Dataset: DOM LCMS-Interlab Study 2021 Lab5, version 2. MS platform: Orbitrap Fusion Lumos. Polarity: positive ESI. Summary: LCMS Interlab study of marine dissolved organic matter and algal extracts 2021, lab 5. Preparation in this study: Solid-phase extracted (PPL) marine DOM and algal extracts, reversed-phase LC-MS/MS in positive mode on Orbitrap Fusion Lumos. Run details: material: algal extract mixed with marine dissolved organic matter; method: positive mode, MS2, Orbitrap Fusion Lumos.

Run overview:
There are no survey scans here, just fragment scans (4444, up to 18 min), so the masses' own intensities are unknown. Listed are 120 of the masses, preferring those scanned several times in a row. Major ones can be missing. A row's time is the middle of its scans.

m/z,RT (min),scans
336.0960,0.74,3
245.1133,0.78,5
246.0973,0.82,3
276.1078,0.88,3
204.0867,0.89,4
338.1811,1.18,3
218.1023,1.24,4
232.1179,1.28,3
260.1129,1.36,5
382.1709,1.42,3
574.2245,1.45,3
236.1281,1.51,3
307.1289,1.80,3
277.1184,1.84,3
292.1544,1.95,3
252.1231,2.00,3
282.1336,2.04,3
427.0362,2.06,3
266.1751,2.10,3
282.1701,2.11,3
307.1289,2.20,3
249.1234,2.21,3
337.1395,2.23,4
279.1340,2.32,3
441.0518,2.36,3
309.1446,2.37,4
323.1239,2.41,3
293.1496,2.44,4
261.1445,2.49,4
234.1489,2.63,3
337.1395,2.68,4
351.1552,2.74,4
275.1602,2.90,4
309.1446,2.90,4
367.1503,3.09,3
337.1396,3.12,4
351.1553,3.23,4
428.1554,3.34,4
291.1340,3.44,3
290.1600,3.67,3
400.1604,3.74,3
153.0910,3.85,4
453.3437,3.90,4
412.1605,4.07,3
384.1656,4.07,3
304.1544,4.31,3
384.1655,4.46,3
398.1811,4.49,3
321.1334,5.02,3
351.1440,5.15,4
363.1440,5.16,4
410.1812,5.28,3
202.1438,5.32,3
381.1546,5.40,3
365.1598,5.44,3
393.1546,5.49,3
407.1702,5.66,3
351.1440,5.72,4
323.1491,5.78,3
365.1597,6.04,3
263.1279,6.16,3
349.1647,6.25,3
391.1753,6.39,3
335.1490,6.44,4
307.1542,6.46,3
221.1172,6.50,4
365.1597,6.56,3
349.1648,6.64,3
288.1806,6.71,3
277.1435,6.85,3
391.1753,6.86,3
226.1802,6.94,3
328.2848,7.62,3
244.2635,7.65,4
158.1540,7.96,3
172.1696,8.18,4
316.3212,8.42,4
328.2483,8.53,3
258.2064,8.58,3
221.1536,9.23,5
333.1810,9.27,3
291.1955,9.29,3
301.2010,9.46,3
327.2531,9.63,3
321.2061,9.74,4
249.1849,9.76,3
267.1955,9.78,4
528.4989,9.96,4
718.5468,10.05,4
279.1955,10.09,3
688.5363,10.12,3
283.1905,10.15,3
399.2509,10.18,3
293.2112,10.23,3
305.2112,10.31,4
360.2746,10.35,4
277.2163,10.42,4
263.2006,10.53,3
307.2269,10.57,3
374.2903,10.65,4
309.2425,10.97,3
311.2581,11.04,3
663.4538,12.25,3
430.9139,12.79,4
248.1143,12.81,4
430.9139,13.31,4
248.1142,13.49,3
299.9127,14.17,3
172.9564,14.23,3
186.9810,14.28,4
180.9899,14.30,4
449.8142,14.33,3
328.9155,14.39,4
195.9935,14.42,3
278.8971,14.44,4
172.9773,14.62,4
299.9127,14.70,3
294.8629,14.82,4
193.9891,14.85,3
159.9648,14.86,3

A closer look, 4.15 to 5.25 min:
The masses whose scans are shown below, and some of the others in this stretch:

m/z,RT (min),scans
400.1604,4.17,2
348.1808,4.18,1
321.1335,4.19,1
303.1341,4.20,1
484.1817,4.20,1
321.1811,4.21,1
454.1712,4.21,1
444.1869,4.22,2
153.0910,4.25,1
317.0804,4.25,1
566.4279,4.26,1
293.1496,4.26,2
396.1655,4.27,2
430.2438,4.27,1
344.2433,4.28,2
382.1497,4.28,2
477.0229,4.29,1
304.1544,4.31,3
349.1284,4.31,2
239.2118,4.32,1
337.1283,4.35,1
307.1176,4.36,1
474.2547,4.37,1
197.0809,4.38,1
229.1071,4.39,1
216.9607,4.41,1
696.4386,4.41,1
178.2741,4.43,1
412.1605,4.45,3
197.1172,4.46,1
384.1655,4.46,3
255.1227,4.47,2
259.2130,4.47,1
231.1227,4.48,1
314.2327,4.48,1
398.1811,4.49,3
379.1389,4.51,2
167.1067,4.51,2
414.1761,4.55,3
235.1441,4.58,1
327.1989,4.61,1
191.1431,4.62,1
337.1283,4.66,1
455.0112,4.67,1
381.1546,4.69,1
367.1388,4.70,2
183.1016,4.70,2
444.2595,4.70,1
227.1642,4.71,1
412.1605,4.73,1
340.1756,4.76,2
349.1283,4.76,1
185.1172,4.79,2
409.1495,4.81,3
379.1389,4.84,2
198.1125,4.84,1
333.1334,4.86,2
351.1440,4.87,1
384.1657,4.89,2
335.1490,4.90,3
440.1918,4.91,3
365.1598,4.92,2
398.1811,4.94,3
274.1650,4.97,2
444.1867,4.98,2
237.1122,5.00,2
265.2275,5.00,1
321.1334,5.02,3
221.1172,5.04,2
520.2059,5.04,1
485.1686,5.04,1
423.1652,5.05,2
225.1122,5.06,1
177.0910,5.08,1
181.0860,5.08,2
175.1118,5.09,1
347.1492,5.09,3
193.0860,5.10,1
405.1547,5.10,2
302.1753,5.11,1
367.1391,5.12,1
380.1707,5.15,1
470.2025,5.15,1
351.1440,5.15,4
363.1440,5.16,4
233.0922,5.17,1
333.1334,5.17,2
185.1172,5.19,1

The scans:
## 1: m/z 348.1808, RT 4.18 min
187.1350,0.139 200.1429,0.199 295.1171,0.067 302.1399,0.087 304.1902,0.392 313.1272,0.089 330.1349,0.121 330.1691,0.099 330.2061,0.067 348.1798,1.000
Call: Best ion formula, uncertain: C19H26NO5+. (p = 0.65).
Assigned peaks:
187.1350 C13H17N+•
200.1429 C14H18N+
304.1902 C18H26NO3+
330.1691 C19H24NO4+
348.1798 C19H26NO5+ (precursor)

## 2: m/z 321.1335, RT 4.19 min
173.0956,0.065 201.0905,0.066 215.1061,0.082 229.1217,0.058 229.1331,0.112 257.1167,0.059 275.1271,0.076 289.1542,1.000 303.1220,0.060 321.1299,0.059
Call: Best ion formula, uncertain: C17H21O6+. Much of the strong signal is not assigned to this ion.

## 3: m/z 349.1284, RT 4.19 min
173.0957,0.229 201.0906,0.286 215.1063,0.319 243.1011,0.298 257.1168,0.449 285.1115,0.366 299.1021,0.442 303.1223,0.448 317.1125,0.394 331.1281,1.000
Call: Ion C18H21O7+, likely [M+H]+ of C18H20O7; structure open. (p = 0.93).
Assigned peaks:
173.0957 C12H13O+
201.0906 C13H13O2+
215.1063 C14H15O2+
243.1011 C15H15O3+
257.1168 C16H17O3+
285.1115 C17H17O4+
303.1223 C17H19O5+

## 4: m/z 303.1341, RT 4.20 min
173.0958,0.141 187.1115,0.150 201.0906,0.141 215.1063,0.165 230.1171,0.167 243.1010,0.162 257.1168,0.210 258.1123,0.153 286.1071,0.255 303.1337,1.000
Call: Best ion formula, uncertain: C16H19N2O4+. This scan alone may not settle the call. (p = 0.77).
Assigned peaks:
173.0958 C12H13O+
187.1115 C13H15O+
201.0906 C13H13O2+
215.1063 C14H15O2+
230.1171 C14H16NO2+
243.1010 C15H15O3+
258.1123 C15H16NO3+
286.1071 C16H16NO4+
303.1337 C16H19N2O4+ (precursor)

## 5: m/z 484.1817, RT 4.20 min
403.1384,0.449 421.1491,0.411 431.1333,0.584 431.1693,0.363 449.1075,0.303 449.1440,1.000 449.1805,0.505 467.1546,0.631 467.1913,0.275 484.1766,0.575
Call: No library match. Formula: undetermined. Neutral losses: NH3 to 467.1546, H2O + NH3 to 449.1440.

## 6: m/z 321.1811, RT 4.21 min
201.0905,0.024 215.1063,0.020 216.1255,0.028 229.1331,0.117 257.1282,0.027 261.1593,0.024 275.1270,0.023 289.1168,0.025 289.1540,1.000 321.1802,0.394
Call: Best ion formula, uncertain: C17H25N2O4+. This scan alone may not settle the call. (p = 0.73).
Assigned peaks:
229.1331 C14H17N2O+
289.1540 C16H21N2O3+
321.1802 C17H25N2O4+ (precursor)

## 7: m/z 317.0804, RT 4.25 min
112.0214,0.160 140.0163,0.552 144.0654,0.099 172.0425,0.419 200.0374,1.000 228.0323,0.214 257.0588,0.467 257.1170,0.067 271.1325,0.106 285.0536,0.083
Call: Ion C12H17N2O6S+, likely [M+H]+ of C12H16N2O6S; structure open. (p = 0.89). Class: Carboxylic acids and derivatives.
Assigned peaks:
112.0214 C5H6NS+
140.0163 C6H6NOS+
144.0654 C6H10NO3+
172.0425 C7H10NO2S+
200.0374 C8H10NO3S+
228.0323 C9H10NO4S+
257.0588 C10H13N2O4S+
285.0536 C11H13N2O5S+

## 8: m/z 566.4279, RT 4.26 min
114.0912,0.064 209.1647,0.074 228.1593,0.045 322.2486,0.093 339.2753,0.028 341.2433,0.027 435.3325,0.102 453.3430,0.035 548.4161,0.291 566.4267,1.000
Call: [M+H]+ of C30H55N5O5; best candidate, uncertain: O=C1CCCCCNC(=O)CCCCCNC(=O)CCCCCNC(=O)CCCCCNC(=O)CCCCCN1. (p = 0.58).
Ranked candidates for C30H55N5O5 [M+H]+:
O=C1CCCCCNC(=O)CCCCCNC(=O)CCCCCNC(=O)CCCCCNC(=O)CCCCCN1: 58%
not listed: 42%
Assigned peaks:
114.0912 C6H12NO+
209.1647 C12H21N2O+
228.1593 C12H22NO3+
322.2486 C18H32N3O2+
339.2753 C18H35N4O2+
341.2433 C18H33N2O4+
435.3325 C24H43N4O3+
453.3430 C24H45N4O4+
548.4161 C30H54N5O4+
566.4267 C30H56N5O5+ (precursor)

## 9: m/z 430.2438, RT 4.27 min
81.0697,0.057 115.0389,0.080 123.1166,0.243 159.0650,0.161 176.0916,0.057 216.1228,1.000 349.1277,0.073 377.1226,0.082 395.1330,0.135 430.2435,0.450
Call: [M+H]+ of C21H35NO8; a weak lead is COC(=O)CCC(=O)OCCN1C(C)(C)CC(OC(=O)CCC(=O)OC)CC1(C)C or something close to it. (p = 0.52).
Ranked candidates for C21H35NO8 [M+H]+:
COC(=O)CCC(=O)OCCN1C(C)(C)CC(OC(=O)CCC(=O)OC)CC1(C)C: 27%
CC1(C)CC(OC(=O)CCCC(=O)O)CC(C)(C)N1CCOC(=O)CCCC(=O)O (in silico): 3%
not listed: 70%
Assigned peaks:
81.0697 C6H9+
115.0389 C5H7O3+
123.1166 C9H15+
159.0650 C7H11O4+
176.0916 C7H14NO4+
216.1228 C10H18NO4+
430.2435 C21H36NO8+ (precursor)

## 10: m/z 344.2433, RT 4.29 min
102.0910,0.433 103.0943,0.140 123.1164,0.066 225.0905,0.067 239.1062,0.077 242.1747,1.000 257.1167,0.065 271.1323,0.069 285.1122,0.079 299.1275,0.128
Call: Best ion formula, uncertain: C18H34NO5+. (p = 0.78).
Assigned peaks:
123.1164 C9H15+
242.1747 C13H24NO3+

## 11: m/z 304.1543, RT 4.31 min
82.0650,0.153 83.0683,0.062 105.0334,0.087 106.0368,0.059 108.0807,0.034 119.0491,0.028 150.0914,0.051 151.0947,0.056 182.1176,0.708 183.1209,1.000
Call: [M+H]+ of C17H21NO4; best candidate, uncertain: Cocaine, COC(=O)C1C(OC(=O)c2ccccc2)CC2CCC1N2C. Much of the strong signal is not assigned to this ion.

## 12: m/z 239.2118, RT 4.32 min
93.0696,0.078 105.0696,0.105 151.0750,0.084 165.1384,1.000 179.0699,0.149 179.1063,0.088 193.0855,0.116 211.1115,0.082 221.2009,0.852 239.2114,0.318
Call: Ion C14H27N2O+, likely [M+H]+ of C14H26N2O; structure open. (p = 0.78).
Assigned peaks:
93.0696 C7H9+
105.0696 C8H9+
165.1384 C10H17N2+
221.2009 C14H25N2+
239.2114 C14H27N2O+ (precursor)

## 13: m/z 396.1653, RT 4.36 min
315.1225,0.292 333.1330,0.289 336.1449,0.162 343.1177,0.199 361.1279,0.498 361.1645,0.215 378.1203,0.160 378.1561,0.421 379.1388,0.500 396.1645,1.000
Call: Ion formula C19H26NO8+; adduct and structure open. This scan alone may not settle the call. (p = 0.98).
Assigned peaks:
315.1225 C18H19O5+
333.1330 C18H21O6+
343.1177 C19H19O6+
361.1279 C19H21O7+
379.1388 C19H23O8+
396.1645 C19H26NO8+ (precursor)

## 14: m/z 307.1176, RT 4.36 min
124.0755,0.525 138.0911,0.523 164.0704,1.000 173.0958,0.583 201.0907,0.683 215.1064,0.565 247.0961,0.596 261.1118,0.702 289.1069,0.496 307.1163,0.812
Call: Ion C16H19O6+, likely [M+H]+ of C16H18O6; structure open. (p = 0.83).
Assigned peaks:
173.0958 C12H13O+
201.0907 C13H13O2+
215.1064 C14H15O2+
247.0961 C14H15O4+
261.1118 C15H17O4+
289.1069 C16H17O5+
307.1163 C16H19O6+ (precursor)

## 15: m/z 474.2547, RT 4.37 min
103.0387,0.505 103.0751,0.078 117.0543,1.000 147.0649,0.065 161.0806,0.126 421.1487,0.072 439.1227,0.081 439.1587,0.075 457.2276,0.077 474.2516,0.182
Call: [M+NH4]+ of C19H36O12; best candidate, uncertain: COC(=O)COCCOCCOCCOCCOCCOCCOCCOCC(=O)O. (p = 0.69). Class: Carboxylic acids and derivatives.
Ranked candidates for C19H36O12 [M+NH4]+:
COC(=O)COCCOCCOCCOCCOCCOCCOCCOCC(=O)O: 69%
not listed: 31%
Assigned peaks:
103.0387 C4H7O3+
103.0751 C5H11O2+
117.0543 C5H9O3+
147.0649 C6H11O4+
161.0806 C7H13O4+
457.2276 C19H37O12+
474.2516 C19H40NO12+ (precursor)

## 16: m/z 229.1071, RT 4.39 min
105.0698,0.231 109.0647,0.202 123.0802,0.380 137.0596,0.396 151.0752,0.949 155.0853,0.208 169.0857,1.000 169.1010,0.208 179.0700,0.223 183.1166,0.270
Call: Ion C11H17O5+, likely [M+H]+ of C11H16O5; structure open. (p = 0.85).
Assigned peaks:
105.0698 C8H9+
109.0647 C7H9O+
123.0802 C8H11O+
137.0596 C8H9O2+
151.0752 C9H11O2+
169.0857 C9H13O3+
179.0700 C10H11O3+

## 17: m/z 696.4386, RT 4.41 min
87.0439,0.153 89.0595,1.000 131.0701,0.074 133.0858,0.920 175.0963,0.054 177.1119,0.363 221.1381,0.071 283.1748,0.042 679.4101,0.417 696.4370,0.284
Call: Likely HO-PEG15-OH, OCCOCCOCCOCCOCCOCCOCCOCCOCCOCCOCCOCCOCCOCCOCCO (C30H62O16, [M+NH4]+). (p = 0.73).
Ranked candidates for C30H62O16 [M+NH4]+:
HO-PEG15-OH, OCCOCCOCCOCCOCCOCCOCCOCCOCCOCCOCCOCCOCCOCCOCCO: 73%
not listed: 27%
Assigned peaks:
87.0439 C4H7O2+
89.0595 C4H9O2+
131.0701 C6H11O3+
133.0858 C6H13O3+
175.0963 C8H15O4+
177.1119 C8H17O4+
221.1381 C10H21O5+
283.1748 C12H27O7+
679.4101 C30H63O16+
696.4370 C30H66NO16+ (precursor)

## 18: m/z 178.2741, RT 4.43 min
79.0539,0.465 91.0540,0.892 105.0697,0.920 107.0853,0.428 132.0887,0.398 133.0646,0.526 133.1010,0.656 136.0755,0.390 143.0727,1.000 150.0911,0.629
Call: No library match. Formula: undetermined.

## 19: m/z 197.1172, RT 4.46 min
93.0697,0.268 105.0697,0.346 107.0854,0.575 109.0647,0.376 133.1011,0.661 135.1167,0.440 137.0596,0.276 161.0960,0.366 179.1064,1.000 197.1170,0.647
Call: [M+H]+ of C11H16O3; probably Loliolide, CC1(C)CC(O)CC2(C)OC(=O)C=C12 or a near isomer. (p = 0.77). Class: Benzofurans.
Ranked candidates for C11H16O3 [M+H]+:
Loliolide, CC1(C)CC(O)CC2(C)OC(=O)C=C12: 41%
not listed: 59%
Assigned peaks:
93.0697 C7H9+
105.0697 C8H9+
107.0854 C8H11+
109.0647 C7H9O+
133.1011 C10H13+
135.1167 C10H15+
137.0596 C8H9O2+
161.0960 C11H13O+
179.1064 C11H15O2+
197.1170 C11H17O3+ (precursor)

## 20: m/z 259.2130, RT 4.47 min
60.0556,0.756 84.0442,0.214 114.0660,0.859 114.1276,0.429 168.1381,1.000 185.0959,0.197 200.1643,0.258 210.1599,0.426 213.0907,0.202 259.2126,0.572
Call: Ion C12H27N4O2+, likely [M+H]+ of C12H26N4O2; structure open. (p = 0.76). Class: Carboxylic acids and derivatives.
Assigned peaks:
84.0442 C4H6NO+
114.0660 C4H8N3O+
114.1276 C7H16N+
168.1381 C10H18NO+
200.1643 C11H22NO2+
210.1599 C11H20N3O+
259.2126 C12H27N4O2+ (precursor)

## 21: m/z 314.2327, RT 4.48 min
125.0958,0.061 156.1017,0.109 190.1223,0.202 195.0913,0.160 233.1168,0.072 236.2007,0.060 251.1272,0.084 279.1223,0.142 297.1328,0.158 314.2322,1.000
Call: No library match. Formula: undetermined. Low-mass fragments fit 156.1017 C8H14NO2+, 125.0958 C8H13O+.

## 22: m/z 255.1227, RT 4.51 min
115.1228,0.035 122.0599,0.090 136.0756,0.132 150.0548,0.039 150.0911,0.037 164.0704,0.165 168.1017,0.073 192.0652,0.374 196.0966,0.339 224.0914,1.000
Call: Reads as calcium adduct ion (CaC7H23N2O5+). (p = 0.51)

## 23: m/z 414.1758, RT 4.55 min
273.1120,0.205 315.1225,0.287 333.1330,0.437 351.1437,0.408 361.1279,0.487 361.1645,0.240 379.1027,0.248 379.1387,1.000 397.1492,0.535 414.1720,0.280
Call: Ion formula C19H28NO9+; adduct and structure open. (p = 1.00).
Assigned peaks:
273.1120 C16H17O4+
315.1225 C18H19O5+
333.1330 C18H21O6+
351.1437 C18H23O7+
361.1279 C19H21O7+
379.1387 C19H23O8+
397.1492 C19H25O9+
414.1720 C19H28NO9+ (precursor)

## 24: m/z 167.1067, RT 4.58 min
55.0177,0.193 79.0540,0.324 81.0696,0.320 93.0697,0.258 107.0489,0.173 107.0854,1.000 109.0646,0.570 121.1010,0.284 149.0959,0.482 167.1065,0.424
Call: Ion formula C10H15O2+; adduct and structure open. (p = 1.00).
Assigned peaks:
55.0177 C3H3O+
79.0540 C6H7+
81.0696 C6H9+
93.0697 C7H9+
107.0489 C7H7O+
107.0854 C8H11+
109.0646 C7H9O+
121.1010 C9H13+
149.0959 C10H13O+
167.1065 C10H15O2+ (precursor)

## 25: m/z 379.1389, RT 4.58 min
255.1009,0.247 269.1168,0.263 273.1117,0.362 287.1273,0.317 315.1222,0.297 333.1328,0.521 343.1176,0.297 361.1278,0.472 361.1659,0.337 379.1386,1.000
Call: Ion formula C19H23O8+; adduct and structure open. (p = 1.00).
Assigned peaks:
255.1009 C16H15O3+
269.1168 C17H17O3+
273.1117 C16H17O4+
287.1273 C17H19O4+
315.1222 C18H19O5+
333.1328 C18H21O6+
343.1176 C19H19O6+
361.1278 C19H21O7+
379.1386 C19H23O8+ (precursor)

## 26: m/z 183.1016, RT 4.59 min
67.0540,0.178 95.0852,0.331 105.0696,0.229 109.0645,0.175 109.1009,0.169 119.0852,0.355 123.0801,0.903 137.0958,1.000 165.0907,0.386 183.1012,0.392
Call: Ion formula C10H15O3+; adduct and structure open. (p = 1.00).
Assigned peaks:
67.0540 C5H7+
95.0852 C7H11+
105.0696 C8H9+
109.0645 C7H9O+
109.1009 C8H13+
119.0852 C9H11+
123.0801 C8H11O+
137.0958 C9H13O+
165.0907 C10H13O2+
183.1012 C10H15O3+ (precursor)

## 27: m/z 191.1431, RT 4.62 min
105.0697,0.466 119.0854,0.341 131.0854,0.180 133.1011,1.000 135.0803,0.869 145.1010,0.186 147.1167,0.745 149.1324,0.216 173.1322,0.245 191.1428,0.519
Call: Ion formula C13H19O+; adduct and structure open. (p = 1.00).
Assigned peaks:
105.0697 C8H9+
119.0854 C9H11+
131.0854 C10H11+
133.1011 C10H13+
135.0803 C9H11O+
145.1010 C11H13+
147.1167 C11H15+
149.1324 C11H17+
173.1322 C13H17+
191.1428 C13H19O+ (precursor)

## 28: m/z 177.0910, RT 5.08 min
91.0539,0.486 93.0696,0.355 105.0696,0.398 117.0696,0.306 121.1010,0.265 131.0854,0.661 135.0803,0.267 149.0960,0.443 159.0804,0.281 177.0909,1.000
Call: Ion formula C11H13O2+; adduct and structure open. (p = 1.00).
Assigned peaks:
91.0539 C7H7+
93.0696 C7H9+
105.0696 C8H9+
117.0696 C9H9+
121.1010 C9H13+
131.0854 C10H11+
135.0803 C9H11O+
149.0960 C10H13O+
159.0804 C11H11O+
177.0909 C11H13O2+ (precursor)

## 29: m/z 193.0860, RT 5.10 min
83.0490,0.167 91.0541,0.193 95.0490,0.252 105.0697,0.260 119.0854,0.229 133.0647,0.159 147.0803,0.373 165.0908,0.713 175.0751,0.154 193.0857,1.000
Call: Ion formula C11H13O3+; adduct and structure open. (p = 1.00).
Assigned peaks:
83.0490 C5H7O+
91.0541 C7H7+
95.0490 C6H7O+
105.0697 C8H9+
119.0854 C9H11+
133.0647 C9H9O+
147.0803 C10H11O+
165.0908 C10H13O2+
175.0751 C11H11O2+
193.0857 C11H13O3+ (precursor)

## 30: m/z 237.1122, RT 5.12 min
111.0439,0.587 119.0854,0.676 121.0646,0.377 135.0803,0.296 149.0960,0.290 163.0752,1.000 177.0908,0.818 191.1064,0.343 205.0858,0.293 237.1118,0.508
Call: Ion formula C13H17O4+; adduct and structure open. (p = 1.00).
Assigned peaks:
111.0439 C6H7O2+
119.0854 C9H11+
121.0646 C8H9O+
135.0803 C9H11O+
149.0960 C10H13O+
163.0752 C10H11O2+
177.0908 C11H13O2+
191.1064 C12H15O2+
205.0858 C12H13O3+
237.1118 C13H17O4+ (precursor)

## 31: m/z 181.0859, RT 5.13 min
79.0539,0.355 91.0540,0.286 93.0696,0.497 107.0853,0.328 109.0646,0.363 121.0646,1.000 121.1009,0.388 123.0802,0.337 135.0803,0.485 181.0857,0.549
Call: Ion formula C10H13O3+; adduct and structure open. (p = 1.00).
Assigned peaks:
79.0539 C6H7+
91.0540 C7H7+
93.0696 C7H9+
107.0853 C8H11+
109.0646 C7H9O+
121.0646 C8H9O+
123.0802 C8H11O+
135.0803 C9H11O+
181.0857 C10H13O3+ (precursor)

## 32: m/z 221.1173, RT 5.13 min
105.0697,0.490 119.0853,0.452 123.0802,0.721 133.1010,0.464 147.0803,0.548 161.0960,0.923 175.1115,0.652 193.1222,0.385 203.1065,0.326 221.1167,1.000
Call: Level 3: related to the [M+H-2H2O]+ ion of artemisinin, CC1CCC2C(C)C(=O)OC3OC4(C)CCC1C32OO4, with -C2H2 (-26.0157 Da). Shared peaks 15, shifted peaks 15. Ion formula C13H17O3+. Treat the relationship as a lead only.
Assigned peaks:
105.0697 C8H9+
119.0853 C9H11+
123.0802 C8H11O+
133.1010 C10H13+
147.0803 C10H11O+
161.0960 C11H13O+
175.1115 C12H15O+
193.1222 C12H17O2+
203.1065 C13H15O2+
221.1167 C13H17O3+ (precursor)

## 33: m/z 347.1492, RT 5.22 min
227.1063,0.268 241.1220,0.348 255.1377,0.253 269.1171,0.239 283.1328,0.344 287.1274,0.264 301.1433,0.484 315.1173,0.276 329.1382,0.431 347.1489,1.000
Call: Ion formula C19H23O6+; adduct and structure open. (p = 1.00).
Assigned peaks:
227.1063 C15H15O2+
241.1220 C16H17O2+
255.1377 C17H19O2+
269.1171 C17H17O3+
283.1328 C18H19O3+
287.1274 C17H19O4+
301.1433 C18H21O4+
329.1382 C19H21O5+
347.1489 C19H23O6+ (precursor)

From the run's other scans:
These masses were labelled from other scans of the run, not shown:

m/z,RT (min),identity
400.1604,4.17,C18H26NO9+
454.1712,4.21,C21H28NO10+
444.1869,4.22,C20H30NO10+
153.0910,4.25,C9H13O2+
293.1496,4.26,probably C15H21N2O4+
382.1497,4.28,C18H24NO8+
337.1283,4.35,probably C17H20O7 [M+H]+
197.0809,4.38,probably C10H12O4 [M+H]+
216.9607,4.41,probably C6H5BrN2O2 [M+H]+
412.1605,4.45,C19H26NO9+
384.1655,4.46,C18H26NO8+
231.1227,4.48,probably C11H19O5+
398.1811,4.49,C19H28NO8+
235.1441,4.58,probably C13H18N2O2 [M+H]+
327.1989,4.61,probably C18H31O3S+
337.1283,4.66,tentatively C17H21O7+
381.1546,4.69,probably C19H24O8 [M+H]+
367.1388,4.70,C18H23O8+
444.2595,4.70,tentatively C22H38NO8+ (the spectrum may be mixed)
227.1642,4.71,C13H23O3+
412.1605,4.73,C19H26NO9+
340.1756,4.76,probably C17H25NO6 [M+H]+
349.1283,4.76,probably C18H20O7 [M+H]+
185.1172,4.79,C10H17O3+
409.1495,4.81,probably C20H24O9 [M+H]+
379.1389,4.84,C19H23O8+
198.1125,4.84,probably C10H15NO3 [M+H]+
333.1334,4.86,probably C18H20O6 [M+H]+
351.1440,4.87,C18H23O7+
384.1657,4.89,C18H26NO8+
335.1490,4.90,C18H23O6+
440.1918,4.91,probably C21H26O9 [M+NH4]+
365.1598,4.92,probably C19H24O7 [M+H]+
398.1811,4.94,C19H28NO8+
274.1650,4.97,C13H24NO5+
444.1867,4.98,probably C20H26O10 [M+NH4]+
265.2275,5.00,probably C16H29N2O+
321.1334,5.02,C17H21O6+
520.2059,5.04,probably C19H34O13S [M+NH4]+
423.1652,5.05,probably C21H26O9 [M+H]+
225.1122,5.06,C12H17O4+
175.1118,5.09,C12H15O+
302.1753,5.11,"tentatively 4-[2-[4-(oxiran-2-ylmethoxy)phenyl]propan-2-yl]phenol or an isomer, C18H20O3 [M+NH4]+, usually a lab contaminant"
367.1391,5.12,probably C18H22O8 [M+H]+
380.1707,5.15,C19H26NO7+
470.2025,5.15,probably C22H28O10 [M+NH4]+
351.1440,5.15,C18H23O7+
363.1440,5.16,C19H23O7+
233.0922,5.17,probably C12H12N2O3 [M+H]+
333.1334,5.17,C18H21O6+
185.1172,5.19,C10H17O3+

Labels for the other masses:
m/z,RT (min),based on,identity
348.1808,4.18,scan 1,tentatively C19H26NO5+
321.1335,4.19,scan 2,tentatively C17H21O6+ (the spectrum may be mixed)
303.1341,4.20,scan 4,tentatively C16H19N2O4+
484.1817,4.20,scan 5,no label
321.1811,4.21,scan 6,tentatively C17H25N2O4+
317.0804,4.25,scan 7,probably C12H16N2O6S [M+H]+
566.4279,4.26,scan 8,"tentatively O=C1CCCCCNC(=O)CCCCCNC(=O)CCCCCNC(=O)CCCCCNC(=O)CCCCCN1, C30H55N5O5 [M+H]+, usually a lab contaminant"
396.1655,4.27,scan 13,probably C19H26NO8+
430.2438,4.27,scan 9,"tentatively COC(=O)CCC(=O)OCCN1C(C)(C)CC(OC(=O)CCC(=O)OC)CC1(C)C or an isomer, C21H35NO8 [M+H]+, usually a lab contaminant"
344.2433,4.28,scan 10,tentatively C18H34NO5+
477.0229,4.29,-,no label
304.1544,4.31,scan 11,"tentatively Cocaine, C17H21NO4 [M+H]+ (the spectrum may be mixed)"
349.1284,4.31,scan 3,probably C18H20O7 [M+H]+
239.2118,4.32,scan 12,probably C14H26N2O [M+H]+
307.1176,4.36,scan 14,probably C16H18O6 [M+H]+
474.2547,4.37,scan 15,"tentatively COC(=O)COCCOCCOCCOCCOCCOCCOCCOCC(=O)O, C19H36O12 [M+NH4]+, usually a lab contaminant"
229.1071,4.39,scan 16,probably C11H16O5 [M+H]+
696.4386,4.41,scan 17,"likely HO-PEG15-OH, C30H62O16 [M+NH4]+, usually a lab contaminant"
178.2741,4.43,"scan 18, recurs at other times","no label (perhaps background, or a peak's tail)"
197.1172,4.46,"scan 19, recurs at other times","likely Loliolide or an isomer, C11H16O3 [M+H]+ (perhaps background, or a peak's tail)"
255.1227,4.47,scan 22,probably a calcium adduct ion
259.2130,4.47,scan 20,probably C12H26N4O2 [M+H]+
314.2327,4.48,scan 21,no label
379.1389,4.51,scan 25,C19H23O8+
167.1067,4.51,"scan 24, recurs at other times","C10H15O2+ (perhaps background, or a peak's tail)"
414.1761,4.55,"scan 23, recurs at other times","C19H28NO9+ (perhaps background, or a peak's tail)"
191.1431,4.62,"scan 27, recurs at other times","C13H19O+ (perhaps background, or a peak's tail)"
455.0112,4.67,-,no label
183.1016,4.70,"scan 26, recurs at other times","C10H15O3+ (perhaps background, or a peak's tail)"
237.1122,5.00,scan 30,C13H17O4+
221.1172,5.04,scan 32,C13H17O3+
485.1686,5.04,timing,probably [M+H-H2O]+ of the molecule that gives 520.2059 (C19H34O13S)
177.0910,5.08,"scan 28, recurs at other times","C11H13O2+ (perhaps background, or a peak's tail)"
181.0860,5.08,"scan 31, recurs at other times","C10H13O3+ (perhaps background, or a peak's tail)"
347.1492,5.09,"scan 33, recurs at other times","C19H23O6+ (perhaps background, or a peak's tail)"
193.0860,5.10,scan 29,C11H13O3+
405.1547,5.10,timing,probably [M+H-H2O]+ of the molecule that gives 423.1652 (C21H26O9)

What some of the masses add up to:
- At 5.04 min, 2 masses probably come from one molecule, C19H34O13S: 520.2059 [M+NH4]+ and 485.1686 [M+H-H2O]+.
- At 5.05 min, 2 masses probably come from one molecule, C21H26O9: 423.1652 [M+H]+ and 405.1547 [M+H-H2O]+.